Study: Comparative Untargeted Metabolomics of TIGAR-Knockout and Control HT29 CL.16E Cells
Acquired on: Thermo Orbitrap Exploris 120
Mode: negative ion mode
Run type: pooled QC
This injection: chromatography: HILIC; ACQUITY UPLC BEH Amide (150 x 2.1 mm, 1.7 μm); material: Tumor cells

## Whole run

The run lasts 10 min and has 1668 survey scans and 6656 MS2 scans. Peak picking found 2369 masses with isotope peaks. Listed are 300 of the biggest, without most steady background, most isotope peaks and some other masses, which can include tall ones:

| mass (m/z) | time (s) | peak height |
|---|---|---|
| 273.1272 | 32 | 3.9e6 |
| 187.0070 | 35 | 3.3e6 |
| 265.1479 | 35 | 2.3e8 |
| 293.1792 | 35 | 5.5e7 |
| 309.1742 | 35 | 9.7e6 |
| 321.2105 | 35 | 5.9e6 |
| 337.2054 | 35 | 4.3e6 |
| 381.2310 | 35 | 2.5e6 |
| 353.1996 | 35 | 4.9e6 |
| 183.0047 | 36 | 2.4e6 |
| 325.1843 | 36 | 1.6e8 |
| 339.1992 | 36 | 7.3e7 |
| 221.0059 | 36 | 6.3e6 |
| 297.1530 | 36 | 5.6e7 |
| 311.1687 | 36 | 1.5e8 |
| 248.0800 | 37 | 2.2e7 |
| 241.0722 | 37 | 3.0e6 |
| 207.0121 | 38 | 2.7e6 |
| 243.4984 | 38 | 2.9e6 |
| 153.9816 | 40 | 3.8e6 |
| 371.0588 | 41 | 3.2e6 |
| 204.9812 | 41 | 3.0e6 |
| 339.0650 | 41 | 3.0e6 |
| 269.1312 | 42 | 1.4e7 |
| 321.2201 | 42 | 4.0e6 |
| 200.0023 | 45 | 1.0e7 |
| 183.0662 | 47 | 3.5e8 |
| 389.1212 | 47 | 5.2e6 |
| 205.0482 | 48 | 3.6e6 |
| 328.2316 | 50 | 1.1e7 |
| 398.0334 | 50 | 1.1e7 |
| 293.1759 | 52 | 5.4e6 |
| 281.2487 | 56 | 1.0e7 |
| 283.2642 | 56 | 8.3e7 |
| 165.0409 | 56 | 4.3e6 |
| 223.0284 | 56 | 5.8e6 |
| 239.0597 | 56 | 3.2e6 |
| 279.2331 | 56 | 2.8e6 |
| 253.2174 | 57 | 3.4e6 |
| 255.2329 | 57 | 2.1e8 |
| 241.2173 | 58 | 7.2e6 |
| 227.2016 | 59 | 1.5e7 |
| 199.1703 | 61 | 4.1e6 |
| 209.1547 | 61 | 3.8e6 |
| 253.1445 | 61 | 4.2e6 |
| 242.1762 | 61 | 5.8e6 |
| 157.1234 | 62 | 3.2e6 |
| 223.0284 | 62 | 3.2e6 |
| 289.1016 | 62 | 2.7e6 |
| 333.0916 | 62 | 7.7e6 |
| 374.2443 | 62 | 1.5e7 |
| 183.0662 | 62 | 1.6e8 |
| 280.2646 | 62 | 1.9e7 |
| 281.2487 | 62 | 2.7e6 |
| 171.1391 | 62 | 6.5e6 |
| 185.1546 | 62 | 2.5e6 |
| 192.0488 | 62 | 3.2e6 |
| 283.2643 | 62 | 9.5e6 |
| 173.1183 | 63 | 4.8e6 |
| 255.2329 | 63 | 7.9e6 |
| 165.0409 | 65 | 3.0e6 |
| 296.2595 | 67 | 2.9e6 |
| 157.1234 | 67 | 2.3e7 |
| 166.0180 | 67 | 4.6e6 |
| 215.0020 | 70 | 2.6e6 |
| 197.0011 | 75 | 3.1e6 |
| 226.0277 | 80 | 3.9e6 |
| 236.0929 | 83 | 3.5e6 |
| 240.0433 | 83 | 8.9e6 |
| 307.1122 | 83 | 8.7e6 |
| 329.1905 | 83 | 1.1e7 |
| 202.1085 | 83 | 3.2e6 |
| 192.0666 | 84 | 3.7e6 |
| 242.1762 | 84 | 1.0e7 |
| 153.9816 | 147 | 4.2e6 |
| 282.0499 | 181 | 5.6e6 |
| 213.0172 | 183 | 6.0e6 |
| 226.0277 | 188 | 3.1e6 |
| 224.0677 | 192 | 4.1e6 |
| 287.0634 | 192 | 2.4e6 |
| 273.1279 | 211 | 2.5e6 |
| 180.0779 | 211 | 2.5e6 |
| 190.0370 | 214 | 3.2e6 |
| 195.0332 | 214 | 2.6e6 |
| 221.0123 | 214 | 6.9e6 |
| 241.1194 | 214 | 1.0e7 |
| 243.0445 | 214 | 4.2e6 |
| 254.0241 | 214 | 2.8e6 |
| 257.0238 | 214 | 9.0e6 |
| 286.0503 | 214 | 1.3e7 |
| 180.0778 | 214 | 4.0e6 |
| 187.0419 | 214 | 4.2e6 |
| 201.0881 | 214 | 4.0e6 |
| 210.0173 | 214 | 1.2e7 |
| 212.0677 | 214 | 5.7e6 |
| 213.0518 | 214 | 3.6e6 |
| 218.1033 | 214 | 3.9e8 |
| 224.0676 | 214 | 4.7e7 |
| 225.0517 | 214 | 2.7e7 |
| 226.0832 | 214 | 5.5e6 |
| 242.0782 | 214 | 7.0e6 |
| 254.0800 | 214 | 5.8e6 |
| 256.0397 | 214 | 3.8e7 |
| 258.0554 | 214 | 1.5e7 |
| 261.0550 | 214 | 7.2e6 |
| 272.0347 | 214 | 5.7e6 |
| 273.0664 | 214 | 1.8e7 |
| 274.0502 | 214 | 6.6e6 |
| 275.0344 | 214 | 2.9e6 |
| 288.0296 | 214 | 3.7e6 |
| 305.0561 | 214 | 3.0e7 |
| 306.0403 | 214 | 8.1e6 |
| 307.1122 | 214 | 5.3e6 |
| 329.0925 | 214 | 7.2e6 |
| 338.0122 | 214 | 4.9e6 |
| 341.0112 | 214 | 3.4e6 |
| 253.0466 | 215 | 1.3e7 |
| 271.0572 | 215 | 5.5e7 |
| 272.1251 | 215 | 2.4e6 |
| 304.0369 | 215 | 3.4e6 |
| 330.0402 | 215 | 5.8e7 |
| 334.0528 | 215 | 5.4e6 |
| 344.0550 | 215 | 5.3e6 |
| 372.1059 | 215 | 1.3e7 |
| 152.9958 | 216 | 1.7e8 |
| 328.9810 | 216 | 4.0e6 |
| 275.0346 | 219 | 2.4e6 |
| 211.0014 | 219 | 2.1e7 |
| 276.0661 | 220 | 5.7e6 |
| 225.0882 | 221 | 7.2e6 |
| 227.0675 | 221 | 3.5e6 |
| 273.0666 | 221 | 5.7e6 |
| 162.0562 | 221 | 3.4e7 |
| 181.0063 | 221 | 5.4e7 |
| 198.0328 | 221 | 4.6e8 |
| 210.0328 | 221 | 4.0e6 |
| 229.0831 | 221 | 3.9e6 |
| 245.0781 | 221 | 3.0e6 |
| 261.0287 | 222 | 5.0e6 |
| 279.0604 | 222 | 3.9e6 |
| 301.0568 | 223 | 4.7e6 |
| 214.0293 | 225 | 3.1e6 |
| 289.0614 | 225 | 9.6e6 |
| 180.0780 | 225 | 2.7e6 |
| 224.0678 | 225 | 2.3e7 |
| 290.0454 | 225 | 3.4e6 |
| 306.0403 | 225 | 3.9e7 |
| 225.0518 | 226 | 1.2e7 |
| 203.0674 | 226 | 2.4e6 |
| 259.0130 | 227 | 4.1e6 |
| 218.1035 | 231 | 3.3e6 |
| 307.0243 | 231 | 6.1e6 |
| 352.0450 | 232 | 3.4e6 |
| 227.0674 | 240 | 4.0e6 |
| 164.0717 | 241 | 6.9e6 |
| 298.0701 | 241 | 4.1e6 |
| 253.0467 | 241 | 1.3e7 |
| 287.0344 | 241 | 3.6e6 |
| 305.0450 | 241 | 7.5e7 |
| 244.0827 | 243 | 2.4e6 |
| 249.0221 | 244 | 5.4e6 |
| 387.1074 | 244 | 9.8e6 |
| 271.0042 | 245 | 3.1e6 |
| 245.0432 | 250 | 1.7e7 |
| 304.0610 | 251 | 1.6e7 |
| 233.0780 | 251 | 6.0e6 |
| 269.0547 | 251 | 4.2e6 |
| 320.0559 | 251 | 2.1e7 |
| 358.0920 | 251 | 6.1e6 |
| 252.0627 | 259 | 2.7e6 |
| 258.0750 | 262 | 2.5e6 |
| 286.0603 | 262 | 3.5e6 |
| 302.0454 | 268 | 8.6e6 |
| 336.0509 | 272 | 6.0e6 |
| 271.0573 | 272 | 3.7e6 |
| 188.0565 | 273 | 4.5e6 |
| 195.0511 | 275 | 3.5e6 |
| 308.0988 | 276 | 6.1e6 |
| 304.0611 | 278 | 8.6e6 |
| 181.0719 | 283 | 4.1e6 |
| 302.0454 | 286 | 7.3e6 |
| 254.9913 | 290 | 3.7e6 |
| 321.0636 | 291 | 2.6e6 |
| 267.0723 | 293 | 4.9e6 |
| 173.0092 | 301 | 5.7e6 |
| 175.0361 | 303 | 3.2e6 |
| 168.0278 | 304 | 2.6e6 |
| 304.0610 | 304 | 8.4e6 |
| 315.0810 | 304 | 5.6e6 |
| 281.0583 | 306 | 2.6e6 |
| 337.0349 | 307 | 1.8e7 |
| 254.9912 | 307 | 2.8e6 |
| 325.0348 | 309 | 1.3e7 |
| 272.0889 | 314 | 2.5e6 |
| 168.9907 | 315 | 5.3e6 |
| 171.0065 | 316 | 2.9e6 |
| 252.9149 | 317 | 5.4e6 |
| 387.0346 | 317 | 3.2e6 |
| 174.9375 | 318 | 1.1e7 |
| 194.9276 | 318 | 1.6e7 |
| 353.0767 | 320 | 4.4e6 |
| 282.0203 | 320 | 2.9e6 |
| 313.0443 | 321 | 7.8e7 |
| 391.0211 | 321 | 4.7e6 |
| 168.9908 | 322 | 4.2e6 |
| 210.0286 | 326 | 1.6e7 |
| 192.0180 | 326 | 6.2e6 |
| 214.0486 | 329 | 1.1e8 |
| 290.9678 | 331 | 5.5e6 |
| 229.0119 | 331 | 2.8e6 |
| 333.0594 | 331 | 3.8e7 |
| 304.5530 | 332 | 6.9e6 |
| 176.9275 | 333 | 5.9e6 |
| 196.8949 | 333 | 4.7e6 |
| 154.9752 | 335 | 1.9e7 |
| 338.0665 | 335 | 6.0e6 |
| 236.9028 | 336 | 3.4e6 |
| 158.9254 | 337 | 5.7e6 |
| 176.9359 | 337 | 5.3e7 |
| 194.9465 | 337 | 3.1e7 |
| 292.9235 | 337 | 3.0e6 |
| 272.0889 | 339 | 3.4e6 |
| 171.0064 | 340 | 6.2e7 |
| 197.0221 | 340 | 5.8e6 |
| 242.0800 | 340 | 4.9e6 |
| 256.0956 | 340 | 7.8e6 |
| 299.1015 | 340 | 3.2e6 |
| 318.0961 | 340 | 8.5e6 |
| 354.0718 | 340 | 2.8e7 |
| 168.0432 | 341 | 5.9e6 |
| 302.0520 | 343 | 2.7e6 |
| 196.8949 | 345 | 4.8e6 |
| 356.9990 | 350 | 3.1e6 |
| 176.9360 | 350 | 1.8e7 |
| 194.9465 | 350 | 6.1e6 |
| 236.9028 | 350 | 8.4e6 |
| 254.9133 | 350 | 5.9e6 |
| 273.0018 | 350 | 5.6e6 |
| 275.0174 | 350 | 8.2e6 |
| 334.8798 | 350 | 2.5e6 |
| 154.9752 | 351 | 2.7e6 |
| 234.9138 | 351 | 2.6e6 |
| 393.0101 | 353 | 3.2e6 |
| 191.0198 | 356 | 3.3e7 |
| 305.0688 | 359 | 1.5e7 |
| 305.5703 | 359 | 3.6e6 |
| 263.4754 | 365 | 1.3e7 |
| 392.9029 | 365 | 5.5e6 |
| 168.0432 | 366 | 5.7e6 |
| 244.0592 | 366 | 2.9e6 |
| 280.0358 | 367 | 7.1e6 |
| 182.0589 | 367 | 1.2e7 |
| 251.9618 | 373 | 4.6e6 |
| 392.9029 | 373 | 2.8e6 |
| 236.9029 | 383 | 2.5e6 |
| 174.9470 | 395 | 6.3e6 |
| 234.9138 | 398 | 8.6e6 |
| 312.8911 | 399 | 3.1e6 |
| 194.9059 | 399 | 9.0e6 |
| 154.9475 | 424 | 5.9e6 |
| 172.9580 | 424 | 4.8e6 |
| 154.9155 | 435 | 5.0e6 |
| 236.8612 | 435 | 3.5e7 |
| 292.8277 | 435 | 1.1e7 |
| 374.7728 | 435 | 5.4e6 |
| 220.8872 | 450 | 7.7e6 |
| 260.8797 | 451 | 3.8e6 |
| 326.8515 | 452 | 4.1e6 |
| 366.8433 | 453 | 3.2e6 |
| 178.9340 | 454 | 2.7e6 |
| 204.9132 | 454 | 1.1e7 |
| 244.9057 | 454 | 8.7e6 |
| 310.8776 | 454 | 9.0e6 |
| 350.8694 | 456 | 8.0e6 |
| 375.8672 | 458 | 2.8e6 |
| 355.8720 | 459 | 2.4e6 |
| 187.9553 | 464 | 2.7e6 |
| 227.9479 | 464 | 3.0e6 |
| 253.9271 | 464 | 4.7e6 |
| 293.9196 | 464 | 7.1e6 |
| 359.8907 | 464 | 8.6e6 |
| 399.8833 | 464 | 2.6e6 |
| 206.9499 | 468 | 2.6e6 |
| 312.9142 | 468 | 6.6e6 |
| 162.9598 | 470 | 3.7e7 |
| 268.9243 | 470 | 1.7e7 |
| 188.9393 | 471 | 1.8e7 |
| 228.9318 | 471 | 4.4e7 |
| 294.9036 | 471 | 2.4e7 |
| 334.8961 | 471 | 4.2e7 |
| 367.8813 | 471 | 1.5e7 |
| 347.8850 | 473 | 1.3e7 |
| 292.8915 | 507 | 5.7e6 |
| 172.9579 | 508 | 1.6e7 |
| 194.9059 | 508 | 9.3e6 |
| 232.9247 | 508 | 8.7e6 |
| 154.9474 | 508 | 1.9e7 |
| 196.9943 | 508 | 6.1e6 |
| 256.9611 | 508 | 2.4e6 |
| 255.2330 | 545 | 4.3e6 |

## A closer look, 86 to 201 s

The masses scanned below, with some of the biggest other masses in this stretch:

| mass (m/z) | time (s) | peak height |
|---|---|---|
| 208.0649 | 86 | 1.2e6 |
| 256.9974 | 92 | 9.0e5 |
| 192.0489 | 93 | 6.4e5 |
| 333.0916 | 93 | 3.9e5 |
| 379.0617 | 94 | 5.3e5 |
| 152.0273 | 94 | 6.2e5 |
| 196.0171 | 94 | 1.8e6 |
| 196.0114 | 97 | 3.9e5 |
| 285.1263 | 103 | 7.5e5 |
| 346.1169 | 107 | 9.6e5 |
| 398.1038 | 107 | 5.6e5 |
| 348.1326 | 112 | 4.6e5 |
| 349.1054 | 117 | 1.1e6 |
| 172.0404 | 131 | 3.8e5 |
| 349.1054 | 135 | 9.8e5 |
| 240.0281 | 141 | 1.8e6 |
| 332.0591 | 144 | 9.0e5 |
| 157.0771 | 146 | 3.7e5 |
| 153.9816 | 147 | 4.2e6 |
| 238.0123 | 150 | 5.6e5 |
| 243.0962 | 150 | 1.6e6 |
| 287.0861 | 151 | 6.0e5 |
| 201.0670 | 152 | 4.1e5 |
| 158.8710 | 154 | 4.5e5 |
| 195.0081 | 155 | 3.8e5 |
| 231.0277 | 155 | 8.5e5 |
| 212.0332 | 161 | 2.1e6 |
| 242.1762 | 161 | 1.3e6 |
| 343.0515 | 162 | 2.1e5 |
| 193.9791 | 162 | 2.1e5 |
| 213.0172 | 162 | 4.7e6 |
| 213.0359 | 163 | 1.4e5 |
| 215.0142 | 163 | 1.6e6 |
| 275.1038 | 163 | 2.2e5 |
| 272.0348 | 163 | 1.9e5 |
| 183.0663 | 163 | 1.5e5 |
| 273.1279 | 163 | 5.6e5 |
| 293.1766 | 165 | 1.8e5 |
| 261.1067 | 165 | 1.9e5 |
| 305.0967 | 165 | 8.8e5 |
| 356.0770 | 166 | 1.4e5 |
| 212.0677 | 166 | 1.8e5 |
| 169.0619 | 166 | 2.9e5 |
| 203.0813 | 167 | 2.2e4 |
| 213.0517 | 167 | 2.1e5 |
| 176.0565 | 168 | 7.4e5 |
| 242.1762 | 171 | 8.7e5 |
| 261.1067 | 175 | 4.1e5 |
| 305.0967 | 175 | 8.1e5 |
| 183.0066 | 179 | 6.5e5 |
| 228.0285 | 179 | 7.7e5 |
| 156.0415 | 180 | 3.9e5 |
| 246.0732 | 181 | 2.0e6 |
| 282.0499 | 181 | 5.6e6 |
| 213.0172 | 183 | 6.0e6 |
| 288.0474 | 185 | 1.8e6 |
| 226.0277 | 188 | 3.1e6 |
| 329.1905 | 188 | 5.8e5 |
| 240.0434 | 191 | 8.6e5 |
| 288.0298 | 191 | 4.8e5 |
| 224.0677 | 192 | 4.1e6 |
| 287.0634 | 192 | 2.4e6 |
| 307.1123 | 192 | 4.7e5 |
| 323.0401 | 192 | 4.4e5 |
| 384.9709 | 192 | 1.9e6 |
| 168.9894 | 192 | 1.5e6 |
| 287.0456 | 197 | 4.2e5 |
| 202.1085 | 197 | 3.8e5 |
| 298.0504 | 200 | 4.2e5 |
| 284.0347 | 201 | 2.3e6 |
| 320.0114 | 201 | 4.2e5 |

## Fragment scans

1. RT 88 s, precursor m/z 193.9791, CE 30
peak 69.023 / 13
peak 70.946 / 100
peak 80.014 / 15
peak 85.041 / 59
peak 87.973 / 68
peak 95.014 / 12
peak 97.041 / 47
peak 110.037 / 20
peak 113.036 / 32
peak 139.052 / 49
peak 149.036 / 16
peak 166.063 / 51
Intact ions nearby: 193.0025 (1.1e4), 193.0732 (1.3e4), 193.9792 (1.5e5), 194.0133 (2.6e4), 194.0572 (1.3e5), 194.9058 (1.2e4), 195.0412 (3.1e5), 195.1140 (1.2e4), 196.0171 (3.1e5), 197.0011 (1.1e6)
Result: No confident formula. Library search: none. The spectrum may be mixed.

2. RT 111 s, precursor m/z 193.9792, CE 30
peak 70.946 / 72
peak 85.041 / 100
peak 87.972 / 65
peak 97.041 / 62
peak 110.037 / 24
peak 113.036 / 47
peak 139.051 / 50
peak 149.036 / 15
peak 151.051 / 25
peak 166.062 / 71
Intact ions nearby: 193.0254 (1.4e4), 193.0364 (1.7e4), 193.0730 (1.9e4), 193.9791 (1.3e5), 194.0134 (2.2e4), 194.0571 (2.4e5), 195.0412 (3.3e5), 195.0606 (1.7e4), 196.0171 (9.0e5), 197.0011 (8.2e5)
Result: No confident formula. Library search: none. The spectrum may be mixed.

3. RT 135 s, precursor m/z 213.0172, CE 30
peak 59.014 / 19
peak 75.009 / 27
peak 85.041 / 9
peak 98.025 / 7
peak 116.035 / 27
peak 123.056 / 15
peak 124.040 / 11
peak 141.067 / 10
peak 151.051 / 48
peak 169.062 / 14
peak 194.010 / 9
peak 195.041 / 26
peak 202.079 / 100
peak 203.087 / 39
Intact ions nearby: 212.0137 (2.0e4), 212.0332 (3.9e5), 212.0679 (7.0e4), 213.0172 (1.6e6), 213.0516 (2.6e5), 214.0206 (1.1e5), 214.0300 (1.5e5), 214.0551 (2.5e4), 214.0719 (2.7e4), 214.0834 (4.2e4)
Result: The ion is C6H10ClO6-. Another ion of the same compound would help confirm this. Much of the strong signal is not assigned to this ion.

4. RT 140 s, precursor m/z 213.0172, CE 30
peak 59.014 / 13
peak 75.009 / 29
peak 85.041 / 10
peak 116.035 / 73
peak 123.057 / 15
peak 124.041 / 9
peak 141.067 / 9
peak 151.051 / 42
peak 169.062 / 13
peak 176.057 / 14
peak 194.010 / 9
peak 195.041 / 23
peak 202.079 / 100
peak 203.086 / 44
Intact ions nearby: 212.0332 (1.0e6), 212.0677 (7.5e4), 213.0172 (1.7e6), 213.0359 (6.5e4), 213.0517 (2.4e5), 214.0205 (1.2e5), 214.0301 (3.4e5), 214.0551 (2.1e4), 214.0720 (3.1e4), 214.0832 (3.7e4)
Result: The ion is C6H10ClO6-. Another ion of the same compound would help confirm this. Much of the strong signal is not assigned to this ion.

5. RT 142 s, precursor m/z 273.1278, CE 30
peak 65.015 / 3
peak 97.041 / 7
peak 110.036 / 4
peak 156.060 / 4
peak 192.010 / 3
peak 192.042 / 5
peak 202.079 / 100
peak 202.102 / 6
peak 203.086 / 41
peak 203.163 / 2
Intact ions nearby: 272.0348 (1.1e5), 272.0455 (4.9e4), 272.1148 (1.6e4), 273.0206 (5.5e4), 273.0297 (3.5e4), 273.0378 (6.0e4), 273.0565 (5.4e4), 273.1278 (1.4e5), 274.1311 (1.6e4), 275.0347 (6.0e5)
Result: By mass alone: 97.041 C4H5N2O-. Candidate ion formulas, none certain: C20H17O-, score 0.10. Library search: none. The spectrum may be mixed.

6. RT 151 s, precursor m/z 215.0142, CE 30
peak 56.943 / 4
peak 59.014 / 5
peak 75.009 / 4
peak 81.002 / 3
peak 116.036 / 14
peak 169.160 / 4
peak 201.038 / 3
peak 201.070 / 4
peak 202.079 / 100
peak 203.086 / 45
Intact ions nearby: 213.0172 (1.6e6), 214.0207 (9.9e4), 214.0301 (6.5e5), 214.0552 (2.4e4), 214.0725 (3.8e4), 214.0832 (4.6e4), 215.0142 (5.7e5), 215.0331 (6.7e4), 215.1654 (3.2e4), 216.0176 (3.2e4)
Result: By mass alone: 116.036 C4H6NO3-, 59.014 C2H3O2-. No confident formula. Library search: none.

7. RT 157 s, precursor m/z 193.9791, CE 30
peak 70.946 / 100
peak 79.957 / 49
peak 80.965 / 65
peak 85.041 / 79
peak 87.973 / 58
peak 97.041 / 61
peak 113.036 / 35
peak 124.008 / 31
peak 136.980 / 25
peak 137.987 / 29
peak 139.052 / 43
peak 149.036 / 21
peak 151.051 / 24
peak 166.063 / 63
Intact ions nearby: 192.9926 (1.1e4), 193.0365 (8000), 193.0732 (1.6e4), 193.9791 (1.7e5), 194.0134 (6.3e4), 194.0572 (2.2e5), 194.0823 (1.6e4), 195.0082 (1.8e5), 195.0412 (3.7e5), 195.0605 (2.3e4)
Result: No confident formula. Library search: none. The spectrum may be mixed.

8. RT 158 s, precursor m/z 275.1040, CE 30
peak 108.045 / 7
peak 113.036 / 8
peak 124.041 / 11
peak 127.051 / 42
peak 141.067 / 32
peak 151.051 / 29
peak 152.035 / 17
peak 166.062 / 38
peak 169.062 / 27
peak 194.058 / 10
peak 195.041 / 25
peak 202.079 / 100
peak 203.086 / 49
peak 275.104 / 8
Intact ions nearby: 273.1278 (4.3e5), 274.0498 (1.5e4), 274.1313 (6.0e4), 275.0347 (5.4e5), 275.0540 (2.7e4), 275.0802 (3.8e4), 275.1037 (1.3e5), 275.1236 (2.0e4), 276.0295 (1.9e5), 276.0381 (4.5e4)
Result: By mass alone: 169.062 C7H9N2O3-, 141.067 C6H9N2O2-, 127.051 C5H7N2O2-, 124.041 C6H6NO2-, 113.036 C4H5N2O2-. No confident formula. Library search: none. The spectrum may be mixed.

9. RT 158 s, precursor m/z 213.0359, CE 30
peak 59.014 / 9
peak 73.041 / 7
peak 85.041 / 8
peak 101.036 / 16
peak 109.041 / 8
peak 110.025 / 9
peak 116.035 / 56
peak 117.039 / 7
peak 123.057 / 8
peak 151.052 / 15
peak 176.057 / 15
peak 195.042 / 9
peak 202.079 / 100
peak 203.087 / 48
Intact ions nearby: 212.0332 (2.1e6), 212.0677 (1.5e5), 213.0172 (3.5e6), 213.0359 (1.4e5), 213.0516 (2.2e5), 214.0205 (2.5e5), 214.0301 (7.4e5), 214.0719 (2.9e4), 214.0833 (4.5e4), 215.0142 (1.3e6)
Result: By mass alone: 123.057 C6H7N2O-, 110.025 C5H4NO2-, 109.041 C5H5N2O-, 85.041 C3H5N2O-, 59.014 C2H3O2-. No confident formula. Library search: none. The spectrum may be mixed.

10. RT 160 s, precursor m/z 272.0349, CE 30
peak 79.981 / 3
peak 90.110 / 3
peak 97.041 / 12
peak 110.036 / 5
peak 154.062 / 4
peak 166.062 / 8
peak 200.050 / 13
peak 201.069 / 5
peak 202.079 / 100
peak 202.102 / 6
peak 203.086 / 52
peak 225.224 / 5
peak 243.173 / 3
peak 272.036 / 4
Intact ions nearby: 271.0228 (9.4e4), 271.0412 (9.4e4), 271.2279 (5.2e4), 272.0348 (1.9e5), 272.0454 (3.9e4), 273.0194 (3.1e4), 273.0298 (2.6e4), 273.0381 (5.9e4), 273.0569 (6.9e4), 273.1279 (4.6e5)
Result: By mass alone: 110.036 C4H4N3O-, 97.041 C4H5N2O-. No confident formula. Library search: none.

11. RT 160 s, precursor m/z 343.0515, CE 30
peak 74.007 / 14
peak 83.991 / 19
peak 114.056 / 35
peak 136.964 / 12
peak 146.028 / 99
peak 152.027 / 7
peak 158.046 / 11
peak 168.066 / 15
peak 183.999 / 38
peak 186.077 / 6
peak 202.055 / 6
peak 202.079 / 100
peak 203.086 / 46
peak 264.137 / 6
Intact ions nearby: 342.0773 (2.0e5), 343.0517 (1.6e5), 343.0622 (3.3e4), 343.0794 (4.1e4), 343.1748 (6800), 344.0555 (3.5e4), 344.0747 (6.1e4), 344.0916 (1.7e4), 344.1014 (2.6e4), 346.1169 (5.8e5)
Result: By mass alone: 114.056 C5H8NO2-. No confident formula. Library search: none.

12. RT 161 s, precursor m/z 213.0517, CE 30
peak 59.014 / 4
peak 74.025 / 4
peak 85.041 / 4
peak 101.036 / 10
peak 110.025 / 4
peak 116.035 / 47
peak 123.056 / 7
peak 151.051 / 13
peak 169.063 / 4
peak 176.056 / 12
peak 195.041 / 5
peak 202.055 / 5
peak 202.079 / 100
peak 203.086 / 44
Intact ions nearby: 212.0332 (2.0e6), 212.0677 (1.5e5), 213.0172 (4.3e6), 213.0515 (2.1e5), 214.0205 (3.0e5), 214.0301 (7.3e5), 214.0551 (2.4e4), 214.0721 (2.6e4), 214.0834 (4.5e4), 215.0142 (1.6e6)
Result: Best ion formula, uncertain: C8H9N2O5-. Much of the strong signal is not assigned to this ion. The spectrum may be mixed.

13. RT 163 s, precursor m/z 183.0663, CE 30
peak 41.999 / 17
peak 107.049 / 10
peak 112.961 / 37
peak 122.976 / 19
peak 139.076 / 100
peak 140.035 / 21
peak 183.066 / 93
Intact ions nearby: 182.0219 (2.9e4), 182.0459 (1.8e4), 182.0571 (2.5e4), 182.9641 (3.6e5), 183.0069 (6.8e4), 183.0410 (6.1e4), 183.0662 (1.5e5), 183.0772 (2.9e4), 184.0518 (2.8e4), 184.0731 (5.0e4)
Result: Fragment formulas: 139.076 C8H11O2-, 107.049 C7H7O-. C9H11O4-; most likely C9H12O4 as [M-H]-. No structure assigned. Estimated probability 0.94.

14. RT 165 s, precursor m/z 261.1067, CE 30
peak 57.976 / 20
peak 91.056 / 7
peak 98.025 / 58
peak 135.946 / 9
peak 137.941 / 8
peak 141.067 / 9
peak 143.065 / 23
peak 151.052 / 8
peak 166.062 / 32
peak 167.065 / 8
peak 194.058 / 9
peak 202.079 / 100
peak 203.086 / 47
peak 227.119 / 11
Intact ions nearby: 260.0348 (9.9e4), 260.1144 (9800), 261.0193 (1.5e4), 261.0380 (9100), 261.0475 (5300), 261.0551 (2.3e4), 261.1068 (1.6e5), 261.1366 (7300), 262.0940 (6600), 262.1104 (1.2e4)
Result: Mass differences fit H2S to 227.119. No confident formula. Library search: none.

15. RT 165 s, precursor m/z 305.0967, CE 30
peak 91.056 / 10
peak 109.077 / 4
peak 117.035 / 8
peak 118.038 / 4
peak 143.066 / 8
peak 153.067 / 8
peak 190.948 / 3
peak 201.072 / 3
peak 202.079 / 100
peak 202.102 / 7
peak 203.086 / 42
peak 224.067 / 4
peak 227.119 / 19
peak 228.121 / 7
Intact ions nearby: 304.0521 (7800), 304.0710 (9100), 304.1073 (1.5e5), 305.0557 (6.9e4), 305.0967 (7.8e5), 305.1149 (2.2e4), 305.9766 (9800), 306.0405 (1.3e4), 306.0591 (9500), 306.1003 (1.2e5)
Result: By mass alone: 153.067 C7H9N2O2-, 91.056 C7H7-. No confident formula. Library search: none.

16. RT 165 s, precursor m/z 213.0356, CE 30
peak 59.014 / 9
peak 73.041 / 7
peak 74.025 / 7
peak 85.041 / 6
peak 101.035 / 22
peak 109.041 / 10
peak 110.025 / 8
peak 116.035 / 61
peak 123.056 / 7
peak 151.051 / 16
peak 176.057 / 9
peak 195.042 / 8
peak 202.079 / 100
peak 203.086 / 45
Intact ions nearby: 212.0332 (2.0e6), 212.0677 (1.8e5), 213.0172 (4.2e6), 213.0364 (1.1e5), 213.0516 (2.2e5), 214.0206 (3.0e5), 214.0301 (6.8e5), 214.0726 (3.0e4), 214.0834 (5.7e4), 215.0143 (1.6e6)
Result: By mass alone: 110.025 C5H4NO2-, 109.041 C5H5N2O-, 74.025 C2H4NO2-, 73.041 C2H5N2O-, 59.014 C2H3O2-. No confident formula. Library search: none. The spectrum may be mixed.

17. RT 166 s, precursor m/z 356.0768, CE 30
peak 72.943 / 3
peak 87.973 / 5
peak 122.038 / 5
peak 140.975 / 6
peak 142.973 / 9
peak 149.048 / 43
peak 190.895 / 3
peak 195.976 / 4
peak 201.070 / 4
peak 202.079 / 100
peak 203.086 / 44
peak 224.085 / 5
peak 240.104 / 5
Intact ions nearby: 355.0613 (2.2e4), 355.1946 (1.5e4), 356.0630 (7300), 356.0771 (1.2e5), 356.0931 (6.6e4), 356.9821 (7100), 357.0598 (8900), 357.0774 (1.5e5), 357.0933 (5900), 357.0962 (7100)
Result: No confident formula. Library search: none.

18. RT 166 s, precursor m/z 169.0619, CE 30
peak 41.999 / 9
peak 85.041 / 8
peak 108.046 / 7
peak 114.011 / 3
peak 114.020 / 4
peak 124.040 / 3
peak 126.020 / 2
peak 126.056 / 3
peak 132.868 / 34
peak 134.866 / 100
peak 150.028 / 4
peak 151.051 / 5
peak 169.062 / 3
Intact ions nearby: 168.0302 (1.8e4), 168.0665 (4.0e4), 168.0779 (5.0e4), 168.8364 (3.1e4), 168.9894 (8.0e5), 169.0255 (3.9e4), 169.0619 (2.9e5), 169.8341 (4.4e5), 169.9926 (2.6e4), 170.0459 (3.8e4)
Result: Best ion formula, uncertain: C7H9N2O3-. Much of the strong signal is not assigned to this ion. The spectrum may be mixed.

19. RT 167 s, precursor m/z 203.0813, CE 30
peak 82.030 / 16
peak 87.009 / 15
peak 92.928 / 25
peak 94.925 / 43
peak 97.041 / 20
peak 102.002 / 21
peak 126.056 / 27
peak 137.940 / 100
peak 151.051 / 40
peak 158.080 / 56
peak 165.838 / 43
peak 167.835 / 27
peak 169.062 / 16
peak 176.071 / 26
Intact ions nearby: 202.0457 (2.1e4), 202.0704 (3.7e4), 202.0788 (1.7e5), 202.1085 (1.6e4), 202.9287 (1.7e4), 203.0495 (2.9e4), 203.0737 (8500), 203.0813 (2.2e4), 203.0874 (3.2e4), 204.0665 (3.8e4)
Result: By mass alone: 126.056 C6H8NO2-, 97.041 C4H5N2O-, 82.030 C4H4NO-. No confident formula. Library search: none. The spectrum may be mixed.

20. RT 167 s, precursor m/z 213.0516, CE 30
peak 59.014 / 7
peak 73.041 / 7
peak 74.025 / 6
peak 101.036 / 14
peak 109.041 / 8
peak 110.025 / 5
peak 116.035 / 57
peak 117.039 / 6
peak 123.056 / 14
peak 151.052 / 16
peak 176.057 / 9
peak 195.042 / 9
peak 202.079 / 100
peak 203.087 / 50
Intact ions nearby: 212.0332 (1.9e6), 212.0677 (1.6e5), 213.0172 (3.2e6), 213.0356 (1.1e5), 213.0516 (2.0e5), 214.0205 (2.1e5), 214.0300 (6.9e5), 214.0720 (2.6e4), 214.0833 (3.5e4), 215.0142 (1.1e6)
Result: Best ion formula, uncertain: C8H9N2O5-. Much of the strong signal is not assigned to this ion. The spectrum may be mixed.

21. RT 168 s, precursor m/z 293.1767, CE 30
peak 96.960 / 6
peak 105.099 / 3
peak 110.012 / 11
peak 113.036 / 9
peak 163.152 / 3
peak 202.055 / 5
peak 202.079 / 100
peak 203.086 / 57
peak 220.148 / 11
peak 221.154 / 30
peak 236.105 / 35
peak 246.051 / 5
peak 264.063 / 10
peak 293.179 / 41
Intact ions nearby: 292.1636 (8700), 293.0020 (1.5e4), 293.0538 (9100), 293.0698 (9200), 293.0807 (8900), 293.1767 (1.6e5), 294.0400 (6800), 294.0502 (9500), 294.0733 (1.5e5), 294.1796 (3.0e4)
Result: Best ion formula, uncertain: C17H25O4-. Much of the strong signal is not assigned to this ion.

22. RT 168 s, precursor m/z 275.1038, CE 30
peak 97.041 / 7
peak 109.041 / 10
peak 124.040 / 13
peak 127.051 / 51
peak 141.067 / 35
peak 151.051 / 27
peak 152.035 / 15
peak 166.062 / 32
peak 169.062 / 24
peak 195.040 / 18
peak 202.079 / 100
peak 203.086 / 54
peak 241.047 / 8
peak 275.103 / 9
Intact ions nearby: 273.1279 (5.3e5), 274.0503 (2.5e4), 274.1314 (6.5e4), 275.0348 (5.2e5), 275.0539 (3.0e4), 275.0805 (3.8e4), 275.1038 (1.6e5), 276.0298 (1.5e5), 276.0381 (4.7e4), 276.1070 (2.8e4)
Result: By mass alone: 169.062 C7H9N2O3-, 141.067 C6H9N2O2-, 127.051 C5H7N2O2-, 124.040 C6H6NO2-, 109.041 C5H5N2O-. No confident formula. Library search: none. The spectrum may be mixed.

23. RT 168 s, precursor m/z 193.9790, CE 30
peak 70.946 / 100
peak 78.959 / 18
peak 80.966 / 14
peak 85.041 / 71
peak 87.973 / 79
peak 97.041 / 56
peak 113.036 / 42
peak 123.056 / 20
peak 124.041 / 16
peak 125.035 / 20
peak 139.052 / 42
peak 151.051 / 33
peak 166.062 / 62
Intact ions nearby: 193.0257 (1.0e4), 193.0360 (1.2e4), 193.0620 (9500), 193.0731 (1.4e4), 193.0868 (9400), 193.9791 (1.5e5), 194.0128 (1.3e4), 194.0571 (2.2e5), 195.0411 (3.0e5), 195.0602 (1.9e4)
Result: No confident formula. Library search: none. The spectrum may be mixed.

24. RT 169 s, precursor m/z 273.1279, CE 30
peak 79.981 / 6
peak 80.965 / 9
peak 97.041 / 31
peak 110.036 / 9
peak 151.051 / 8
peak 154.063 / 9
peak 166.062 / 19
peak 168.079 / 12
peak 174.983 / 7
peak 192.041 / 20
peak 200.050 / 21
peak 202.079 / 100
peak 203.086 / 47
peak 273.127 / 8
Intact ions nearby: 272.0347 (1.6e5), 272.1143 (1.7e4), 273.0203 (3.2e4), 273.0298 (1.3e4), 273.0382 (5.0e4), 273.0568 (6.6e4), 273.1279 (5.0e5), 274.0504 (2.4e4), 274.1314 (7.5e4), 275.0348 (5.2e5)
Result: By mass alone: 97.041 C4H5N2O-. No confident formula. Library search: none.

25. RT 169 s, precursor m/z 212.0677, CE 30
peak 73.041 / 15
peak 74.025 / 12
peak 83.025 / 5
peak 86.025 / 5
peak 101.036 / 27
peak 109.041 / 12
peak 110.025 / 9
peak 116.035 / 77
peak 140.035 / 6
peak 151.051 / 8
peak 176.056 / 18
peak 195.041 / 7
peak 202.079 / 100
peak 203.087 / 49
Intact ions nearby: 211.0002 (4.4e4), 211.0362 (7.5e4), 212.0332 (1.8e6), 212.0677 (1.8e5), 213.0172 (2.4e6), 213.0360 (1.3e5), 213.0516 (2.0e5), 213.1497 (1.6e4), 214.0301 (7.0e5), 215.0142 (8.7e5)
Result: Assigned product ions: 116.035 C4H6NO3-, 101.036 C3H5N2O2-, 73.041 C2H5N2O-. Best ion formula, uncertain: C8H10N3O4-. Much of the strong signal is not assigned to this ion. The spectrum may be mixed.

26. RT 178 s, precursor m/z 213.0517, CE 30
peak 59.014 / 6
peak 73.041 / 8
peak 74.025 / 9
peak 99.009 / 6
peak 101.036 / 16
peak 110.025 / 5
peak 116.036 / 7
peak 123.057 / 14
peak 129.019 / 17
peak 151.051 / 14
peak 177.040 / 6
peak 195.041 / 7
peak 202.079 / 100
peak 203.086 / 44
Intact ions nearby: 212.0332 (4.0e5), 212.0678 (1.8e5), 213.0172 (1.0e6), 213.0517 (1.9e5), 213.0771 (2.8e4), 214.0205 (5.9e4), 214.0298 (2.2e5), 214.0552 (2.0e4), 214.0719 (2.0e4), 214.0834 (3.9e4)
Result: Best ion formula, uncertain: C8H9N2O5-. Much of the strong signal is not assigned to this ion. The spectrum may be mixed.

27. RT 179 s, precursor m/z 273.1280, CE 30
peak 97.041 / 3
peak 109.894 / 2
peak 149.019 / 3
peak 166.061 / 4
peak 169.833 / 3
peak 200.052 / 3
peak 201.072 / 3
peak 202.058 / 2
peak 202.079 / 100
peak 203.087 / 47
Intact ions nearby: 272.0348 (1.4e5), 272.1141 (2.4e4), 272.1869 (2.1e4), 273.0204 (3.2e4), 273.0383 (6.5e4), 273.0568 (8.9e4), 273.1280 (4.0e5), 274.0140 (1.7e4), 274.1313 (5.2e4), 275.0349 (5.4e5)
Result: Candidate ion formulas, none certain: C20H17O-, score 0.25. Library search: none.

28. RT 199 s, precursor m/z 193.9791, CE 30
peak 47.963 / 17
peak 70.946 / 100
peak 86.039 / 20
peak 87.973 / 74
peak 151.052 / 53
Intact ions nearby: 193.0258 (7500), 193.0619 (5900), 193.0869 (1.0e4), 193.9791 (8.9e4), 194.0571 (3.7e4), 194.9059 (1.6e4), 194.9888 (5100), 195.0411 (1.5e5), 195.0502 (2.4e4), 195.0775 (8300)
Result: Likely inorganic or metal-containing ion. Estimated probability 0.65.

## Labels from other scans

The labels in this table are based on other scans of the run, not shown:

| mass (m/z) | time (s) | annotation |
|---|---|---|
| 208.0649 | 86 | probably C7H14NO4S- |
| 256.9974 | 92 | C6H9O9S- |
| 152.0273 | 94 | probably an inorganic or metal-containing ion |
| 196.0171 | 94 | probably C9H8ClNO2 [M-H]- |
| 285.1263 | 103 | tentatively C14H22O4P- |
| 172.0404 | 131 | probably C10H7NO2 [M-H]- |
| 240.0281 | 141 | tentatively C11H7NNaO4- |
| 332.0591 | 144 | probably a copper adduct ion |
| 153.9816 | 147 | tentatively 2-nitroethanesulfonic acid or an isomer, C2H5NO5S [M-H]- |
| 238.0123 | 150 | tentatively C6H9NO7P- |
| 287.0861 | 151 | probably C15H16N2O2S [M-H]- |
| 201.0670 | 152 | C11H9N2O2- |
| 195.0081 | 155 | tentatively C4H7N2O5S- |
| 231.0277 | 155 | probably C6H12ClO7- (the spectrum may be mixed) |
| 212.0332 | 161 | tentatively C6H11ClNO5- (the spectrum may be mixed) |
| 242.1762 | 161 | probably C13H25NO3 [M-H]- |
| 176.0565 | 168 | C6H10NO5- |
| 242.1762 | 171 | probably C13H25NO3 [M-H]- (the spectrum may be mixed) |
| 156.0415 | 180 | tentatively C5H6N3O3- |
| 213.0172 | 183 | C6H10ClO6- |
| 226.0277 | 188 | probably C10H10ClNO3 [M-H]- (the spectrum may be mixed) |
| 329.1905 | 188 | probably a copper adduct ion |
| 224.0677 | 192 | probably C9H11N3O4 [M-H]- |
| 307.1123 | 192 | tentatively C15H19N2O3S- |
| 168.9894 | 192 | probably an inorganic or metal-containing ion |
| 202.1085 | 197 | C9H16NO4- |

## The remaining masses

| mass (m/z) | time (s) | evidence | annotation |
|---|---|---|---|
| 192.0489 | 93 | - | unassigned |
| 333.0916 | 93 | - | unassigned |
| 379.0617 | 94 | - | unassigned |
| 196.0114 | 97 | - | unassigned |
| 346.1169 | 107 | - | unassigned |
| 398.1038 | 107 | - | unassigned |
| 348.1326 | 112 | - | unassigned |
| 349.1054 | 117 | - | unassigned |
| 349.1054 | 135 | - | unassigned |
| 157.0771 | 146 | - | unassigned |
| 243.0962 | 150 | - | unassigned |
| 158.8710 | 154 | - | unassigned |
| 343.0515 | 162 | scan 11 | unassigned |
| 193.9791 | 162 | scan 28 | probably an inorganic or metal-containing ion |
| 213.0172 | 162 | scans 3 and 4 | probably C6H10ClO6- (the spectrum may be mixed) |
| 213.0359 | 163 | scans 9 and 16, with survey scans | probably an isotope peak of 212.0332 |
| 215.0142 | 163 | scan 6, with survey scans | probably an isotope peak of 213.0172 |
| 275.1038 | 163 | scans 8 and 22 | unassigned |
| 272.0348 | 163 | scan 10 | unassigned |
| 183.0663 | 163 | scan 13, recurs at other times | probably C9H12O4 [M-H]- (perhaps background, or a peak's tail) |
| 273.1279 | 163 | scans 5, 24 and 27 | unassigned |
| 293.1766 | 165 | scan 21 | tentatively C17H25O4- (the spectrum may be mixed) |
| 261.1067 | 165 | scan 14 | unassigned |
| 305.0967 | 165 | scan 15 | unassigned |
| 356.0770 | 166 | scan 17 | unassigned |
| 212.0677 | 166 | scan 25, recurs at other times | tentatively C8H10N3O4- (the spectrum may be mixed) (perhaps background, or a peak's tail) |
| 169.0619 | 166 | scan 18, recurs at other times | tentatively C7H9N2O3- (the spectrum may be mixed) (perhaps background, or a peak's tail) |
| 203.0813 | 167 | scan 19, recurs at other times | unassigned (perhaps background, or a peak's tail) |
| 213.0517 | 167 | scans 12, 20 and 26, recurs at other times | tentatively C8H9N2O5- (the spectrum may be mixed) (perhaps background, or a peak's tail) |
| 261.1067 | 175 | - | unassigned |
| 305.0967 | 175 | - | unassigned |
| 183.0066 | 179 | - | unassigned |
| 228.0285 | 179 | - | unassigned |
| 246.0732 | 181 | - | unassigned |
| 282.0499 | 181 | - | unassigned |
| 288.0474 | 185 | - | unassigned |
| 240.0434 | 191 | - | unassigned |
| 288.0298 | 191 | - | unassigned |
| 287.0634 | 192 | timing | probably [M+NO3]- of the molecule that gives 224.0677 (C9H11N3O4) |
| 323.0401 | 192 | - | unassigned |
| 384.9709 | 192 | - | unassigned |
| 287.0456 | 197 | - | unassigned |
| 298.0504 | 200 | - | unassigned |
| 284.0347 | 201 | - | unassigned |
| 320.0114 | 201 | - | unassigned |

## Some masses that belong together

- At 192 s, 2 masses probably come from one molecule, C9H11N3O4: 224.0677 [M-H]- and 287.0634 [M+NO3]-.